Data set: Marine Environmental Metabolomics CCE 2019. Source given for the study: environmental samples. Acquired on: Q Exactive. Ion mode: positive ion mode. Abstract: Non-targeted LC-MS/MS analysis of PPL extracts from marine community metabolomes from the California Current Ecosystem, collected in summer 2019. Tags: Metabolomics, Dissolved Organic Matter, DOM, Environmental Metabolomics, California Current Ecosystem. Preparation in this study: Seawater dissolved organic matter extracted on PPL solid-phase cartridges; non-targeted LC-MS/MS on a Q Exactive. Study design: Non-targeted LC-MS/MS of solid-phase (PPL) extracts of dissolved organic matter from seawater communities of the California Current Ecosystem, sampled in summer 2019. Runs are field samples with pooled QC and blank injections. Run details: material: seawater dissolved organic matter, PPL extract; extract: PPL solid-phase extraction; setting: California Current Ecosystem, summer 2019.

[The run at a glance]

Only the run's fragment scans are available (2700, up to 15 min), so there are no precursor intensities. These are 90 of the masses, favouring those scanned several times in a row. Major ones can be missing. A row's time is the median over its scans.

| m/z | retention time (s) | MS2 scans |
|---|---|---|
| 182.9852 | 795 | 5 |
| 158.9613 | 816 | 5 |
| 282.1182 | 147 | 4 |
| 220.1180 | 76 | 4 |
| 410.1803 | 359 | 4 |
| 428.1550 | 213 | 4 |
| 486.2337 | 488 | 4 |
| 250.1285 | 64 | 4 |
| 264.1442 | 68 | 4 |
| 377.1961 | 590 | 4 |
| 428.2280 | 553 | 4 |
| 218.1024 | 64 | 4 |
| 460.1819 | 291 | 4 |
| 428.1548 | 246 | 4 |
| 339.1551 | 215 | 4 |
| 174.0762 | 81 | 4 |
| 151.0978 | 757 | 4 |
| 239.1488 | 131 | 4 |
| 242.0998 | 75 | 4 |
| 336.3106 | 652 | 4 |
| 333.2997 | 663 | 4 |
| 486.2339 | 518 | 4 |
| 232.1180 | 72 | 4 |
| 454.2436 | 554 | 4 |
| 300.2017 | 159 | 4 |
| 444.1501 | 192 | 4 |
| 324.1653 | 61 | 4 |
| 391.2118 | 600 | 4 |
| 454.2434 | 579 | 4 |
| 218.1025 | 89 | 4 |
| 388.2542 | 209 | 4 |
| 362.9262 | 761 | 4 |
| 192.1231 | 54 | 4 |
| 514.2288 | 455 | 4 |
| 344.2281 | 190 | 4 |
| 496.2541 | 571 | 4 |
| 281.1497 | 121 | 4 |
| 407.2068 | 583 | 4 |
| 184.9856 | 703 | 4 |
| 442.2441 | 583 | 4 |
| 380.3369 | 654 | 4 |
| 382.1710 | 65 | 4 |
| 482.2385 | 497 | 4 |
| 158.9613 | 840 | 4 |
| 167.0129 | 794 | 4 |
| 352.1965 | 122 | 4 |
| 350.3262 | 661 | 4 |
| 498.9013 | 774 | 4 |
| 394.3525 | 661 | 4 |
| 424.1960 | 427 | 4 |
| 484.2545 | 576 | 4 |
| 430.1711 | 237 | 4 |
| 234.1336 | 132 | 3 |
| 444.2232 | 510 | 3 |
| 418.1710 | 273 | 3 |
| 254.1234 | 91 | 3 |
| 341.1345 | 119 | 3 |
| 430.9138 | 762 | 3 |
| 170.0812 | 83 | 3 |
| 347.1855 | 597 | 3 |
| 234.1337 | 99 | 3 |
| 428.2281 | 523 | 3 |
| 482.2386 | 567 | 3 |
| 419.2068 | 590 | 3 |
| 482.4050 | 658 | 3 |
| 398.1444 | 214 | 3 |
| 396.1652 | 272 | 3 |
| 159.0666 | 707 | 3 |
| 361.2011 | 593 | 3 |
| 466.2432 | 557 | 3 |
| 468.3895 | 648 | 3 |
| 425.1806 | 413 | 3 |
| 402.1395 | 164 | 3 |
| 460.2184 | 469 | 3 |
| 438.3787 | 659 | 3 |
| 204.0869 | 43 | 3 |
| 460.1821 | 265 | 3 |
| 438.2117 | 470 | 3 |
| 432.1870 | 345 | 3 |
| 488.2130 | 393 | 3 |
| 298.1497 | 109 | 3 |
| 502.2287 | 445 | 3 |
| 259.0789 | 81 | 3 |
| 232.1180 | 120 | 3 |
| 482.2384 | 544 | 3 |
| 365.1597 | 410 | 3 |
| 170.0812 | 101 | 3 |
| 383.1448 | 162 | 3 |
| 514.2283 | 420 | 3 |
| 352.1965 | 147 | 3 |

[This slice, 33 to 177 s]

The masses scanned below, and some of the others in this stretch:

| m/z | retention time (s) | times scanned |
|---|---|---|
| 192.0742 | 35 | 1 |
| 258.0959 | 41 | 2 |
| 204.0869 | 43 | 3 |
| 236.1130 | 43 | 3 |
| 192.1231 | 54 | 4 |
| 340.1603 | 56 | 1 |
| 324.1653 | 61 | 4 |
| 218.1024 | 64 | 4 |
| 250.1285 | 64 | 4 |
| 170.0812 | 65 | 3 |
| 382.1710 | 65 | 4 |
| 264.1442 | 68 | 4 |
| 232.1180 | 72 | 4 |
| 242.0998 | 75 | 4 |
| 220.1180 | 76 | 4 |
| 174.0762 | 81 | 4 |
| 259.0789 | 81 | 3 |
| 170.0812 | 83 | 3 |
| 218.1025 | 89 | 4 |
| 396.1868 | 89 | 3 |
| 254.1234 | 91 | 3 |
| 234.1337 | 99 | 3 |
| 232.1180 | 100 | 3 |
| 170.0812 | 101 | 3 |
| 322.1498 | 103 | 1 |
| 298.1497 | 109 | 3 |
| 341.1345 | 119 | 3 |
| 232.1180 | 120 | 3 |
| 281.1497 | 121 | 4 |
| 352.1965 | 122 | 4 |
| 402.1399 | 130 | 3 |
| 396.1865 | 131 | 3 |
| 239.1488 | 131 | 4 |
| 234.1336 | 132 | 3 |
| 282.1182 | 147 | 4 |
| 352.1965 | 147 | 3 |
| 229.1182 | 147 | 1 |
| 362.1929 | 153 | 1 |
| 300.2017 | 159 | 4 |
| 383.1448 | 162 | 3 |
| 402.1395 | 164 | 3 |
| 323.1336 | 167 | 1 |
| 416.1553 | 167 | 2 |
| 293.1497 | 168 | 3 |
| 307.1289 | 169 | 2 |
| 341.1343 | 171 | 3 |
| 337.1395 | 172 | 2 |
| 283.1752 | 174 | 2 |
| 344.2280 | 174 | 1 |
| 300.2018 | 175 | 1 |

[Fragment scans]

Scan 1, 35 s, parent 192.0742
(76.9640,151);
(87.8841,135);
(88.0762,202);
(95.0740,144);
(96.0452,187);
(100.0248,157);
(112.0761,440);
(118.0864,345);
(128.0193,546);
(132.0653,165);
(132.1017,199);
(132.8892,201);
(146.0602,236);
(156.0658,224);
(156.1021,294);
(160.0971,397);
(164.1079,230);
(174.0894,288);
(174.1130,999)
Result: The ion is C7H11N3NaO2+. This ion alone may not settle the call.

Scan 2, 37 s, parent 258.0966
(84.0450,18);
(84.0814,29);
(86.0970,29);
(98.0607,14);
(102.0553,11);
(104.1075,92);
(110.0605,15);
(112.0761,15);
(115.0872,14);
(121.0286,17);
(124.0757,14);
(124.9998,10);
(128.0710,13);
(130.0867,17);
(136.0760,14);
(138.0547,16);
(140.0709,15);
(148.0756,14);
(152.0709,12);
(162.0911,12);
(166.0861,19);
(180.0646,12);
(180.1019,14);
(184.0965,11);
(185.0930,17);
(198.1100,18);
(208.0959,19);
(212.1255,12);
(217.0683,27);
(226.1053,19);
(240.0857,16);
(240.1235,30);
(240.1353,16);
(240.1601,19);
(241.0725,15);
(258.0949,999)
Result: Mass differences fit H2O to 240.0857, C2H2O3 to 184.0965. Low-mass fragments fit 152.0709 C8H10NO2+, 148.0756 C9H10NO+, 140.0709 C7H10NO2+, 136.0760 C8H10NO+, 130.0867 C6H12NO2+, 128.0710 C6H10NO2+, 124.0757 C7H10NO+, 115.0872 C5H11N2O+, 112.0761 C6H10NO+, 110.0605 C6H8NO+, 104.1075 C5H14NO+, 102.0553 C4H8NO2+, 98.0607 C5H8NO+, 86.0970 C5H12N+, 84.0814 C5H10N+, 84.0450 C4H6NO+. Often a marker: 136.0760 (tyrosine immonium), 104.1075 (choline), 86.0970 (leucine or isoleucine immonium); isomers are possible.

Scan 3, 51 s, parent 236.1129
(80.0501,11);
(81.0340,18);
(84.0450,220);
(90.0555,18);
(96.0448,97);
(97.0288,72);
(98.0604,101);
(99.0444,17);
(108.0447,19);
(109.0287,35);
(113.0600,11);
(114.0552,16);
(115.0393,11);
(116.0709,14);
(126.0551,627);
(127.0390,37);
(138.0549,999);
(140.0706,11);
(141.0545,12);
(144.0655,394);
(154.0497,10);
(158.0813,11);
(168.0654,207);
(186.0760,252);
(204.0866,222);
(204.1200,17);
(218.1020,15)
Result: [M+H]+ of C9H17NO6; probably Methyl 2-acetamido-2-deoxy-glucopyranoside, COC1OC(CO)C(O)C(O)C1NC(C)=O or a near isomer. Likely class: Organooxygen compounds.
Peak assignments: 84.0450: C4H6NO+; 96.0448: C5H6NO+; 97.0288: C5H5O2+; 98.0604: C5H8NO+; 126.0551: C6H8NO2+; 138.0549: C7H8NO2+; 144.0655: C6H10NO3+; 168.0654: C8H10NO3+; 186.0760: C8H12NO4+; 204.0866: C8H14NO5+

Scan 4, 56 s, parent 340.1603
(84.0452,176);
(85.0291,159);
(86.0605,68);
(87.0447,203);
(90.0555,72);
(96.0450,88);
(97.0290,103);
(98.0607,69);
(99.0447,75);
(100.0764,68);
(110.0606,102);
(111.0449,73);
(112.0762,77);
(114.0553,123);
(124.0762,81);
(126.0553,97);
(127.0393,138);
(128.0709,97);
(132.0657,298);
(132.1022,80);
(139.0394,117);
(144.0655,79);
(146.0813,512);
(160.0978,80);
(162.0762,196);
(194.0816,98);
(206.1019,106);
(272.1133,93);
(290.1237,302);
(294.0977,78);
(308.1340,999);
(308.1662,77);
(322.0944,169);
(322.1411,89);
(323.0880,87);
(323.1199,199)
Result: Likely formula C13H25NO9 ([M+H]+, ion C13H26NO9+).
Structure candidates for C13H25NO9 [M+H]+, most likely first: Camiglibose, COC1OC(CN2CC(O)C(O)C(O)C2CO)C(O)C(O)C1O: 0.19; OCC1NC(CC2OC(CO)C(O)C(O)C2O)C(O)C(O)C1O: 0.03; something else: 0.78
Peak assignments: 84.0452: C4H6NO+; 85.0291: C4H5O2+; 86.0605: C4H8NO+; 87.0447: C4H7O2+; 90.0555: C3H8NO2+; 96.0450: C5H6NO+; 97.0290: C5H5O2+; 98.0607: C5H8NO+; 99.0447: C5H7O2+; 100.0764: C5H10NO+; 110.0606: C6H8NO+; 111.0449: C6H7O2+; 112.0762: C6H10NO+; 114.0553: C5H8NO2+; 124.0762: C7H10NO+; 126.0553: C6H8NO2+; 127.0393: C6H7O3+; 128.0709: C6H10NO2+; 132.0657: C5H10NO3+; 132.1022: C6H14NO2+; 139.0394: C7H7O3+; 144.0655: C6H10NO3+; 146.0813: C6H12NO3+; 160.0978: C7H14NO3+; 162.0762: C6H12NO4+; 194.0816: C10H12NO3+; 206.1019: C8H16NO5+; 272.1133: C12H18NO6+; 290.1237: C12H20NO7+; 308.1340: C12H22NO8+

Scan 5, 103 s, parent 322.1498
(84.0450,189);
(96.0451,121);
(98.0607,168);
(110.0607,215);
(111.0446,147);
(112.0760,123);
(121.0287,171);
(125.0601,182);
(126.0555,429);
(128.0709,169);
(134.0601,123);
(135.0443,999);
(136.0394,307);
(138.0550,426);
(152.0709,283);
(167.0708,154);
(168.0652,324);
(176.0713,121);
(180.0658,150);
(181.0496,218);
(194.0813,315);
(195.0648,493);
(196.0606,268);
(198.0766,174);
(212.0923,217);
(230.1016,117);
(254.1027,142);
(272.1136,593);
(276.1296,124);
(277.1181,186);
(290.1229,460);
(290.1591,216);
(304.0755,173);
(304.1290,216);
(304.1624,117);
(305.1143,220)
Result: Likely formula C13H23NO8 ([M+H]+, ion C13H24NO8+).
Peak assignments: 84.0450: C4H6NO+; 96.0451: C5H6NO+; 98.0607: C5H8NO+; 110.0607: C6H8NO+; 111.0446: C6H7O2+; 112.0760: C6H10NO+; 121.0287: C7H5O2+; 125.0601: C7H9O2+; 126.0555: C6H8NO2+; 128.0709: C6H10NO2+; 134.0601: C8H8NO+; 135.0443: C8H7O2+; 136.0394: C7H6NO2+; 138.0550: C7H8NO2+; 152.0709: C8H10NO2+; 167.0708: C9H11O3+; 168.0652: C8H10NO3+; 176.0713: C10H10NO2+; 194.0813: C10H12NO3+; 195.0648: C10H11O4+; 212.0923: C10H14NO4+; 254.1027: C12H16NO5+; 272.1136: C12H18NO6+

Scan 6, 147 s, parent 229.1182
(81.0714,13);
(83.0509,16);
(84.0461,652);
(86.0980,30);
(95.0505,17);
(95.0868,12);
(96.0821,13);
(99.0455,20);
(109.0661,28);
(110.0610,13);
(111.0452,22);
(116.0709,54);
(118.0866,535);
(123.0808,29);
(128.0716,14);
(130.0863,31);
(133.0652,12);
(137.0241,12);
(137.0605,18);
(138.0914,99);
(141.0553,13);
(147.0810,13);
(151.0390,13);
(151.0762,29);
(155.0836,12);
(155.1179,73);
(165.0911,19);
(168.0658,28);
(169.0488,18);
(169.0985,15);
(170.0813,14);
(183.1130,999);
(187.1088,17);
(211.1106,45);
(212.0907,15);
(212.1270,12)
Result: [M+H]+ of C10H16N2O4; a weak lead is Pyroglutamylvaline, CC(C)C(NC(=O)C1CCC(=O)N1)C(=O)O or something close to it. Likely class: Carboxylic acids and derivatives.
Peak assignments: 116.0709: C5H10NO2+; 118.0866: C5H12NO2+; 138.0914: C8H12NO+; 155.1179: C8H15N2O+; 183.1130: C9H15N2O2+

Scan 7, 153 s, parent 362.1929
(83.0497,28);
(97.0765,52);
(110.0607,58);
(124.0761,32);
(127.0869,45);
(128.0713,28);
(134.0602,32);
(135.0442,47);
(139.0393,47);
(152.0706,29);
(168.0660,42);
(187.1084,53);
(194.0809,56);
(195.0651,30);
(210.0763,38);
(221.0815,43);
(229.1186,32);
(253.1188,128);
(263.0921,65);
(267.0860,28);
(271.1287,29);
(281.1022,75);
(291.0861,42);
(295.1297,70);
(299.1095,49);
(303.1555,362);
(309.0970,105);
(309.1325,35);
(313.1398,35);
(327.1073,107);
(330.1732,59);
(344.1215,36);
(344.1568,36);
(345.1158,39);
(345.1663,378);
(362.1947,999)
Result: Tentative composition C15H28N3O7+.
Peak assignments: 83.0497: C5H7O+; 97.0765: C5H9N2+; 110.0607: C6H8NO+; 124.0761: C7H10NO+; 127.0869: C6H11N2O+; 128.0713: C6H10NO2+; 134.0602: C8H8NO+; 135.0442: C8H7O2+; 139.0393: C7H7O3+; 152.0706: C8H10NO2+; 168.0660: C8H10NO3+; 187.1084: C8H15N2O3+; 194.0809: C10H12NO3+; 195.0651: C10H11O4+; 221.0815: C12H13O4+; 229.1186: C10H17N2O4+; 253.1188: C12H17N2O4+; 271.1287: C12H19N2O5+; 295.1297: C14H19N2O5+; 303.1555: C13H23N2O6+; 313.1398: C14H21N2O6+; 345.1663: C15H25N2O7+; 362.1947: C15H28N3O7+ precursor

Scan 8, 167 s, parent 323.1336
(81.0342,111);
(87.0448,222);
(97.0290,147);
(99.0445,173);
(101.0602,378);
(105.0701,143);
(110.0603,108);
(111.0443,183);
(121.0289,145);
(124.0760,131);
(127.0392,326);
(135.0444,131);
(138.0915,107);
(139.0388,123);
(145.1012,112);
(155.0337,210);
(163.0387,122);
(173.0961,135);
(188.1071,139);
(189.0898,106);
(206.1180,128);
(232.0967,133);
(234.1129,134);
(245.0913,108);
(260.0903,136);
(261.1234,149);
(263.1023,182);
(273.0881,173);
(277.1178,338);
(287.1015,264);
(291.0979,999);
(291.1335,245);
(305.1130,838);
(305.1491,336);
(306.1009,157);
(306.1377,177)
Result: Low-mass fragments fit 138.0915 C8H12NO+, 127.0392 C6H7O3+, 124.0760 C7H10NO+, 111.0443 C6H7O2+, 110.0603 C6H8NO+, 105.0701 C8H9+, 101.0602 C5H9O2+, 99.0445 C5H7O2+, 97.0290 C5H5O2+, 87.0448 C4H7O2+.

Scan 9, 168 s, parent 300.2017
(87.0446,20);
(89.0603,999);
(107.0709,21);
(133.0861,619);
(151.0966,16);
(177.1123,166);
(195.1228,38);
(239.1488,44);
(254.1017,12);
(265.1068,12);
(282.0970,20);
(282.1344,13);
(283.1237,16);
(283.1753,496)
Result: Hexaethylene glycol, OCCOCCOCCOCCOCCOCCO; C12H26O7, [M+NH4]+. No standard was run. Likely class: Organooxygen compounds.
Structure candidates for C12H26O7 [M+NH4]+, most likely first: Hexaethylene glycol, OCCOCCOCCOCCOCCOCCO: 0.95; something else: 0.05
Peak assignments: 89.0603: C4H9O2+ (*CCOCCO); 133.0861: C6H13O3+ (*CCOCCOCCO); 239.1488: C10H23O6+ (*OCCOCCOCCOCCOCCO); 283.1753: C12H27O7+

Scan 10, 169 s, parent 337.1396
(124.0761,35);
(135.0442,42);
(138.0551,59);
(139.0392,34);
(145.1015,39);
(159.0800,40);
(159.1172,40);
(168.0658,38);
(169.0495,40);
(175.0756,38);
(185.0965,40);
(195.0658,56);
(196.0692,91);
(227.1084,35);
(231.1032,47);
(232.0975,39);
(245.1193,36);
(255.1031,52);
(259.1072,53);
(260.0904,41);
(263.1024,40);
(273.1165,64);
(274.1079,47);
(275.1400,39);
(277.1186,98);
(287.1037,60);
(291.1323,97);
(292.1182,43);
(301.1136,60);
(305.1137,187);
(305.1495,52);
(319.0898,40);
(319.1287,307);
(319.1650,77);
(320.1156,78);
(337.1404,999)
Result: The ion is C16H21N2O6+.
Peak assignments: 124.0761: C7H10NO+; 135.0442: C8H7O2+; 138.0551: C7H8NO2+; 139.0392: C7H7O3+; 145.1015: C11H13+; 159.0800: C11H11O+; 159.1172: C12H15+; 168.0658: C8H10NO3+; 169.0495: C8H9O4+; 175.0756: C11H11O2+; 185.0965: C13H13O+; 195.0658: C10H11O4+; 232.0975: C13H14NO3+; 263.1024: C13H15N2O4+; 274.1079: C15H16NO4+; 275.1400: C15H19N2O3+; 277.1186: C14H17N2O4+; 287.1037: C15H15N2O4+; 292.1182: C15H18NO5+; 305.1137: C15H17N2O5+; 319.1287: C16H19N2O5+; 337.1404: C16H21N2O6+ precursor

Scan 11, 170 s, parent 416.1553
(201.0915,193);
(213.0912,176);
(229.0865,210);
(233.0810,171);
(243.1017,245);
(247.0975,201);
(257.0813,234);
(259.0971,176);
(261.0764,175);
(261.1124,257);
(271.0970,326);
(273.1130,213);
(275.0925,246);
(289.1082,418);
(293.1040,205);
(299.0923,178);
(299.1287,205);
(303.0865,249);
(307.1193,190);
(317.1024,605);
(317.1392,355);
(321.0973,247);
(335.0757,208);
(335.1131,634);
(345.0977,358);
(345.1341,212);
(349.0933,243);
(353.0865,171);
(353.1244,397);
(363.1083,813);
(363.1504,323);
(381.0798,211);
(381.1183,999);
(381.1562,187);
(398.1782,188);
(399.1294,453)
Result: Likely formula C18H22O10 ([M+NH4]+, ion C18H26NO10+).
Peak assignments: 201.0915: C13H13O2+; 213.0912: C14H13O2+; 233.0810: C13H13O4+; 243.1017: C15H15O3+; 247.0975: C14H15O4+; 257.0813: C15H13O4+; 259.0971: C15H15O4+; 261.1124: C15H17O4+; 271.0970: C16H15O4+; 273.1130: C16H17O4+; 275.0925: C15H15O5+; 289.1082: C16H17O5+; 299.0923: C17H15O5+; 303.0865: C16H15O6+; 307.1193: C16H19O6+; 317.1024: C17H17O6+; 321.0973: C16H17O7+; 335.1131: C17H19O7+; 345.0977: C18H17O7+; 349.0933: C17H17O8+; 353.0865: C16H17O9+; 353.1244: C17H21O8+; 363.1083: C18H19O8+; 381.1183: C18H21O9+; 399.1294: C18H23O10+

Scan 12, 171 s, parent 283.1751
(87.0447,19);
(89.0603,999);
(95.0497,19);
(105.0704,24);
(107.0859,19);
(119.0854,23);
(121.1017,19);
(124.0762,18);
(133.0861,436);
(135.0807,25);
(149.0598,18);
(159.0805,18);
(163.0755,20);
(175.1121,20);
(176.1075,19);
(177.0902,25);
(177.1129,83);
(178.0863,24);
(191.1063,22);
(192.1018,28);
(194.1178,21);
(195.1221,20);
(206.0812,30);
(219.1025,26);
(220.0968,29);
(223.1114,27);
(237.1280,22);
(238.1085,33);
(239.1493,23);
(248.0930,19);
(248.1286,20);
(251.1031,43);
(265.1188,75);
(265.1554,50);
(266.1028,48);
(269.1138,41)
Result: Likely Hexaethylene glycol, OCCOCCOCCOCCOCCOCCO (C12H26O7, [M+H]+). Likely class: Organooxygen compounds.
Structure candidates for C12H26O7 [M+H]+, most likely first: Hexaethylene glycol, OCCOCCOCCOCCOCCOCCO: 0.81; something else: 0.19
Peak assignments: 89.0603: C4H9O2+ (*CCOCCO); 133.0861: C6H13O3+ (*CCOCCOCCO); 177.1129: C8H17O4+ (*CCOCCOCCOCCO)

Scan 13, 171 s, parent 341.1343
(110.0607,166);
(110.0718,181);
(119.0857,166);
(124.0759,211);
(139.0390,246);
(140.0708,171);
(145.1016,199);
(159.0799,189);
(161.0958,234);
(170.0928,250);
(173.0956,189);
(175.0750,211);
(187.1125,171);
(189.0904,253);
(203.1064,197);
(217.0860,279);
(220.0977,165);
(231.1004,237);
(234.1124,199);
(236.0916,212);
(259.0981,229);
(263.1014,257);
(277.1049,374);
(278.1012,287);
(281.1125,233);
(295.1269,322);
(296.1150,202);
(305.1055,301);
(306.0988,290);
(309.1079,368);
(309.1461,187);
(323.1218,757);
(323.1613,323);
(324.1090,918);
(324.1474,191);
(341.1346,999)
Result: The ion is C15H21N2O7+. This ion alone may not settle the call.
Peak assignments: 110.0607: C6H8NO+; 119.0857: C9H11+; 124.0759: C7H10NO+; 139.0390: C7H7O3+; 140.0708: C7H10NO2+; 145.1016: C11H13+; 159.0799: C11H11O+; 161.0958: C11H13O+; 173.0956: C12H13O+; 175.0750: C11H11O2+; 187.1125: C13H15O+; 203.1064: C13H15O2+; 217.0860: C13H13O3+; 220.0977: C12H14NO3+; 234.1124: C13H16NO3+; 236.0916: C12H14NO4+; 306.0988: C15H16NO6+; 309.1079: C14H17N2O6+; 324.1090: C15H18NO7+; 341.1346: C15H21N2O7+ precursor

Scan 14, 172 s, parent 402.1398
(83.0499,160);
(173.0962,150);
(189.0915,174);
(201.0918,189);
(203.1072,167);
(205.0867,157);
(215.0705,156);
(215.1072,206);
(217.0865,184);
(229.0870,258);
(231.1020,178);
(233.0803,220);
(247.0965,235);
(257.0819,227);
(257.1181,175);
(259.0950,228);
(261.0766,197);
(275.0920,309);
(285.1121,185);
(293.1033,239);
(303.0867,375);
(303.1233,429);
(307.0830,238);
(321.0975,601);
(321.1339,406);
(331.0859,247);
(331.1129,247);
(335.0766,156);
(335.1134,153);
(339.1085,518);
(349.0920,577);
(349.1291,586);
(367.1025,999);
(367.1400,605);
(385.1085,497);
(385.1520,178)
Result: Likely formula C17H20O10 ([M+NH4]+, ion C17H24NO10+).
Peak assignments: 83.0499: C5H7O+; 173.0962: C12H13O+; 189.0915: C12H13O2+; 201.0918: C13H13O2+; 203.1072: C13H15O2+; 205.0867: C12H13O3+; 215.0705: C13H11O3+; 215.1072: C14H15O2+; 217.0865: C13H13O3+; 229.0870: C14H13O3+; 231.1020: C14H15O3+; 247.0965: C14H15O4+; 257.0819: C15H13O4+; 257.1181: C16H17O3+; 261.0766: C14H13O5+; 275.0920: C15H15O5+; 293.1033: C15H17O6+; 303.0867: C16H15O6+; 321.0975: C16H17O7+; 335.0766: C16H15O8+; 339.1085: C16H19O8+; 349.0920: C17H17O8+; 367.1025: C17H19O9+

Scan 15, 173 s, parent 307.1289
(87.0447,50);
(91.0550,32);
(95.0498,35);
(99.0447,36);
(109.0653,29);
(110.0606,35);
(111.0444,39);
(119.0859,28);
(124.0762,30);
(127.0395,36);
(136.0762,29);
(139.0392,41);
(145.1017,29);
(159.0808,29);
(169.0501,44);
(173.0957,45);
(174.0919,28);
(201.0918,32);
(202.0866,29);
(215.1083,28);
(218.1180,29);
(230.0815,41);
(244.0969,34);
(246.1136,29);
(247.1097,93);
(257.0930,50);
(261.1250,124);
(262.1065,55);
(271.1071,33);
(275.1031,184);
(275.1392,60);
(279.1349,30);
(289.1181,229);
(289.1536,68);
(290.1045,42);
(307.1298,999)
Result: The ion is C15H19N2O5+.
Peak assignments: 87.0447: C4H7O2+; 91.0550: C7H7+; 95.0498: C6H7O+; 99.0447: C5H7O2+; 109.0653: C7H9O+; 110.0606: C6H8NO+; 111.0444: C6H7O2+; 119.0859: C9H11+; 124.0762: C7H10NO+; 127.0395: C6H7O3+; 136.0762: C8H10NO+; 139.0392: C7H7O3+; 145.1017: C11H13+; 159.0808: C11H11O+; 169.0501: C8H9O4+; 173.0957: C12H13O+; 174.0919: C11H12NO+; 201.0918: C13H13O2+; 202.0866: C12H12NO2+; 218.1180: C13H16NO2+; 230.0815: C13H12NO3+; 244.0969: C14H14NO3+; 246.1136: C14H16NO3+; 257.0930: C14H13N2O3+; 275.1031: C14H15N2O4+; 279.1349: C14H19N2O4+; 289.1181: C15H17N2O4+; 307.1298: C15H19N2O5+ precursor

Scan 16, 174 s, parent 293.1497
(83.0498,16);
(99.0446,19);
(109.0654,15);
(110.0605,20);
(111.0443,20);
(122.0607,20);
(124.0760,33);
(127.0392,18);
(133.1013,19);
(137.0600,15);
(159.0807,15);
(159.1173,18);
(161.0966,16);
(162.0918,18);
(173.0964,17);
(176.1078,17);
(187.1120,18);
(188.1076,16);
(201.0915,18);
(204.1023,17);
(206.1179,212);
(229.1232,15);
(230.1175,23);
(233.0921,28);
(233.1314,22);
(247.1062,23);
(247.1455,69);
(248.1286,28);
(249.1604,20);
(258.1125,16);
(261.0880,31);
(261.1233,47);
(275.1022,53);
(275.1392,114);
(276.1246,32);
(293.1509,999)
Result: The ion is C15H21N2O4+.
Structure candidates for C15H20N2O4 [M+H]+, most likely first: Epiderstatin, CC1CC(C)C(O)=NC1=CC(=O)CC1CC(=O)N=C(O)C1: 0.06; Bripiodionen, CC(C)C1OC(=C2C(=O)C(CC(N)=O)N=C2O)C=CC1C: 0.05; something else: 0.89
Peak assignments: 83.0498: C5H7O+; 99.0446: C5H7O2+; 109.0654: C7H9O+; 110.0605: C6H8NO+; 111.0443: C6H7O2+; 122.0607: C7H8NO+; 124.0760: C7H10NO+; 127.0392: C6H7O3+; 133.1013: C10H13+; 137.0600: C8H9O2+; 159.0807: C11H11O+; 159.1173: C12H15+; 161.0966: C11H13O+; 162.0918: C10H12NO+; 173.0964: C12H13O+; 176.1078: C11H14NO+; 187.1120: C13H15O+; 188.1076: C12H14NO+; 201.0915: C13H13O2+; 204.1023: C12H14NO2+; 206.1179: C12H16NO2+; 230.1175: C14H16NO2+; 233.0921: C12H13N2O3+; 247.1455: C14H19N2O2+; 248.1286: C14H18NO3+; 249.1604: C14H21N2O2+; 258.1125: C15H16NO3+; 261.1233: C14H17N2O3+; 275.1392: C15H19N2O3+; 276.1246: C15H18NO4+; 293.1509: C15H21N2O4+ precursor

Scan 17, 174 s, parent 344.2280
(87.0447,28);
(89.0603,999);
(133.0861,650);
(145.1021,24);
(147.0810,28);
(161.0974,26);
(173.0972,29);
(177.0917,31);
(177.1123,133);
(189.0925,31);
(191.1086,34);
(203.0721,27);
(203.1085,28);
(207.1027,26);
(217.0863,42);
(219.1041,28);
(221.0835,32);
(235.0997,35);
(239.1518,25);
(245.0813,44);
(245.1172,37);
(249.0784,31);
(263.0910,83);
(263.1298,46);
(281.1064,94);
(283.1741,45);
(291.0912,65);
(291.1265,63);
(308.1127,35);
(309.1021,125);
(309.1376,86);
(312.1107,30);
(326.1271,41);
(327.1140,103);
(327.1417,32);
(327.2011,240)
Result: [M+NH4]+ of C14H30O8; probably heptaethylene glycol, OCCOCCOCCOCCOCCOCCOCCO or a near isomer.
Structure candidates for C14H30O8 [M+NH4]+, most likely first: heptaethylene glycol, OCCOCCOCCOCCOCCOCCOCCO: 0.15; something else: 0.85
Peak assignments: 89.0603: C4H9O2+; 133.0861: C6H13O3+; 177.1123: C8H17O4+; 327.2011: C14H31O8+

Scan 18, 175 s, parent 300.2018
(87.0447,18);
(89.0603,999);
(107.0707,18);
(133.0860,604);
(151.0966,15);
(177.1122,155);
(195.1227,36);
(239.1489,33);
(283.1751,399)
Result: Comes out with scan 12, and together they fit one molecule, C12H26O7, as [M+H]+ there and [M+NH4]+ here. Hexaethylene glycol, OCCOCCOCCOCCOCCOCCO; C12H26O7, [M+NH4]+. No standard was run. Likely class: Organooxygen compounds.
Structure candidates for C12H26O7 [M+NH4]+, most likely first: Hexaethylene glycol, OCCOCCOCCOCCOCCOCCO: 0.95; something else: 0.05
Peak assignments: 89.0603: C4H9O2+ (*CCOCCO); 133.0860: C6H13O3+ (*CCOCCOCCO); 283.1751: C12H27O7+

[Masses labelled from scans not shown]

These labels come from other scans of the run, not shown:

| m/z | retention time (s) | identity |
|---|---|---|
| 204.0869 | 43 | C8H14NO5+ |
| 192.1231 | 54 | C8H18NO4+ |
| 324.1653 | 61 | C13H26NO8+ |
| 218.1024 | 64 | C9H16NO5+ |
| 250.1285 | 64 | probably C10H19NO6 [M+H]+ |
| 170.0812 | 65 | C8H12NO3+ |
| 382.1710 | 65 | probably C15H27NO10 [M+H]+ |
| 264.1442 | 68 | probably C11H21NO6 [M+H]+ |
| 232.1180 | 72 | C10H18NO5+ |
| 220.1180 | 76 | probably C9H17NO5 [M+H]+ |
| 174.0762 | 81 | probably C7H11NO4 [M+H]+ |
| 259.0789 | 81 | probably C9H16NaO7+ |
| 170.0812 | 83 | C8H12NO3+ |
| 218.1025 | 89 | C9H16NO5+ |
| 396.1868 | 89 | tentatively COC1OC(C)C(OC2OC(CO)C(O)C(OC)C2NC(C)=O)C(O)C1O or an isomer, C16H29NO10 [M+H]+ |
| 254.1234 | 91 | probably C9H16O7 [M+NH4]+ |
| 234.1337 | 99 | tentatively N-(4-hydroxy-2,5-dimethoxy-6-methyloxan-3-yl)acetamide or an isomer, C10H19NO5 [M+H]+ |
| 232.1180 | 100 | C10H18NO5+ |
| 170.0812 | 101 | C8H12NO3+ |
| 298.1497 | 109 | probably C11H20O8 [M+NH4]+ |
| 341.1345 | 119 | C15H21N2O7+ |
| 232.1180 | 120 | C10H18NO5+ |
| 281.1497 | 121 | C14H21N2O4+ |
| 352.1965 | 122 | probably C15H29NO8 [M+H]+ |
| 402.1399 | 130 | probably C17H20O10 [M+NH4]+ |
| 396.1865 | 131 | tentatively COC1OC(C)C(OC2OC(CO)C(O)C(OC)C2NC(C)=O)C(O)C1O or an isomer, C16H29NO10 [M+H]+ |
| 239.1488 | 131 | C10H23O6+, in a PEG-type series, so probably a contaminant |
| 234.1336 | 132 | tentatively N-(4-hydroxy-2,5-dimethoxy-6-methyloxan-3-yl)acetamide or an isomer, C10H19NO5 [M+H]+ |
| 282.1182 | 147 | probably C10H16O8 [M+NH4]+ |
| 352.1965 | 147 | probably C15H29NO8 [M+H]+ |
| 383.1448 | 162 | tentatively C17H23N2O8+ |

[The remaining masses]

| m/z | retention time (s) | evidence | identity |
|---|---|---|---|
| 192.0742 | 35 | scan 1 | probably C7H11N3NaO2+ |
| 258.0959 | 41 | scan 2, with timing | probably [M+Na]+ of the molecule that gives 236.1130 (likely Methyl 2-acetamido-2-deoxy-glucopyranoside or an isomer) |
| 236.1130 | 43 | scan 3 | likely Methyl 2-acetamido-2-deoxy-glucopyranoside or an isomer, C9H17NO6 [M+H]+ |
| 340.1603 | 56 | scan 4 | probably C13H25NO9 [M+H]+ |
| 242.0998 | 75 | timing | probably [M+Na]+ of the molecule that gives 220.1180 (C9H17NO5) |
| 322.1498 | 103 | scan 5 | probably C13H23NO8 [M+H]+ |
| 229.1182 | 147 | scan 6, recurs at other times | tentatively Pyroglutamylvaline or an isomer, C10H16N2O4 [M+H]+ (perhaps background, or a peak's tail) |
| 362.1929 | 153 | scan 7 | tentatively C15H28N3O7+ |
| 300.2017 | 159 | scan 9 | Hexaethylene glycol, C12H26O7 [M+NH4]+, usually a lab contaminant |
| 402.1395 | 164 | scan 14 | probably C17H20O10 [M+NH4]+ |
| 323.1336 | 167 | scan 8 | unlabelled |
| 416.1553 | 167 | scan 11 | probably C18H22O10 [M+NH4]+ |
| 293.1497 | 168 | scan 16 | C15H21N2O4+ |
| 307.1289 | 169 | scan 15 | C15H19N2O5+ |
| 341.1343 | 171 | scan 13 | probably C15H21N2O7+ |
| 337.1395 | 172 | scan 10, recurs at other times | C16H21N2O6+ (perhaps background, or a peak's tail) |
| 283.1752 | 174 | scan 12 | likely Hexaethylene glycol, C12H26O7 [M+H]+, usually a lab contaminant |
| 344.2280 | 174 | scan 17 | likely heptaethylene glycol or an isomer, C14H30O8 [M+NH4]+, usually a lab contaminant |
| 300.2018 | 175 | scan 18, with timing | probably [M+NH4]+ of the molecule that gives 283.1752 (likely Hexaethylene glycol), usually a lab contaminant |

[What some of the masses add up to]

- At 43 s, 2 masses probably come from one molecule, likely Methyl 2-acetamido-2-deoxy-glucopyranoside or an isomer (C9H17NO6): 236.1130 [M+H]+ and 258.0959 [M+Na]+.
- At 76 s, 2 masses probably come from one molecule, C9H17NO5: 220.1180 [M+H]+ and 242.0998 [M+Na]+.
- At 174 s, 2 masses probably come from one molecule, likely Hexaethylene glycol (C12H26O7), usually a lab contaminant: 283.1752 [M+H]+ and 300.2018 [M+NH4]+.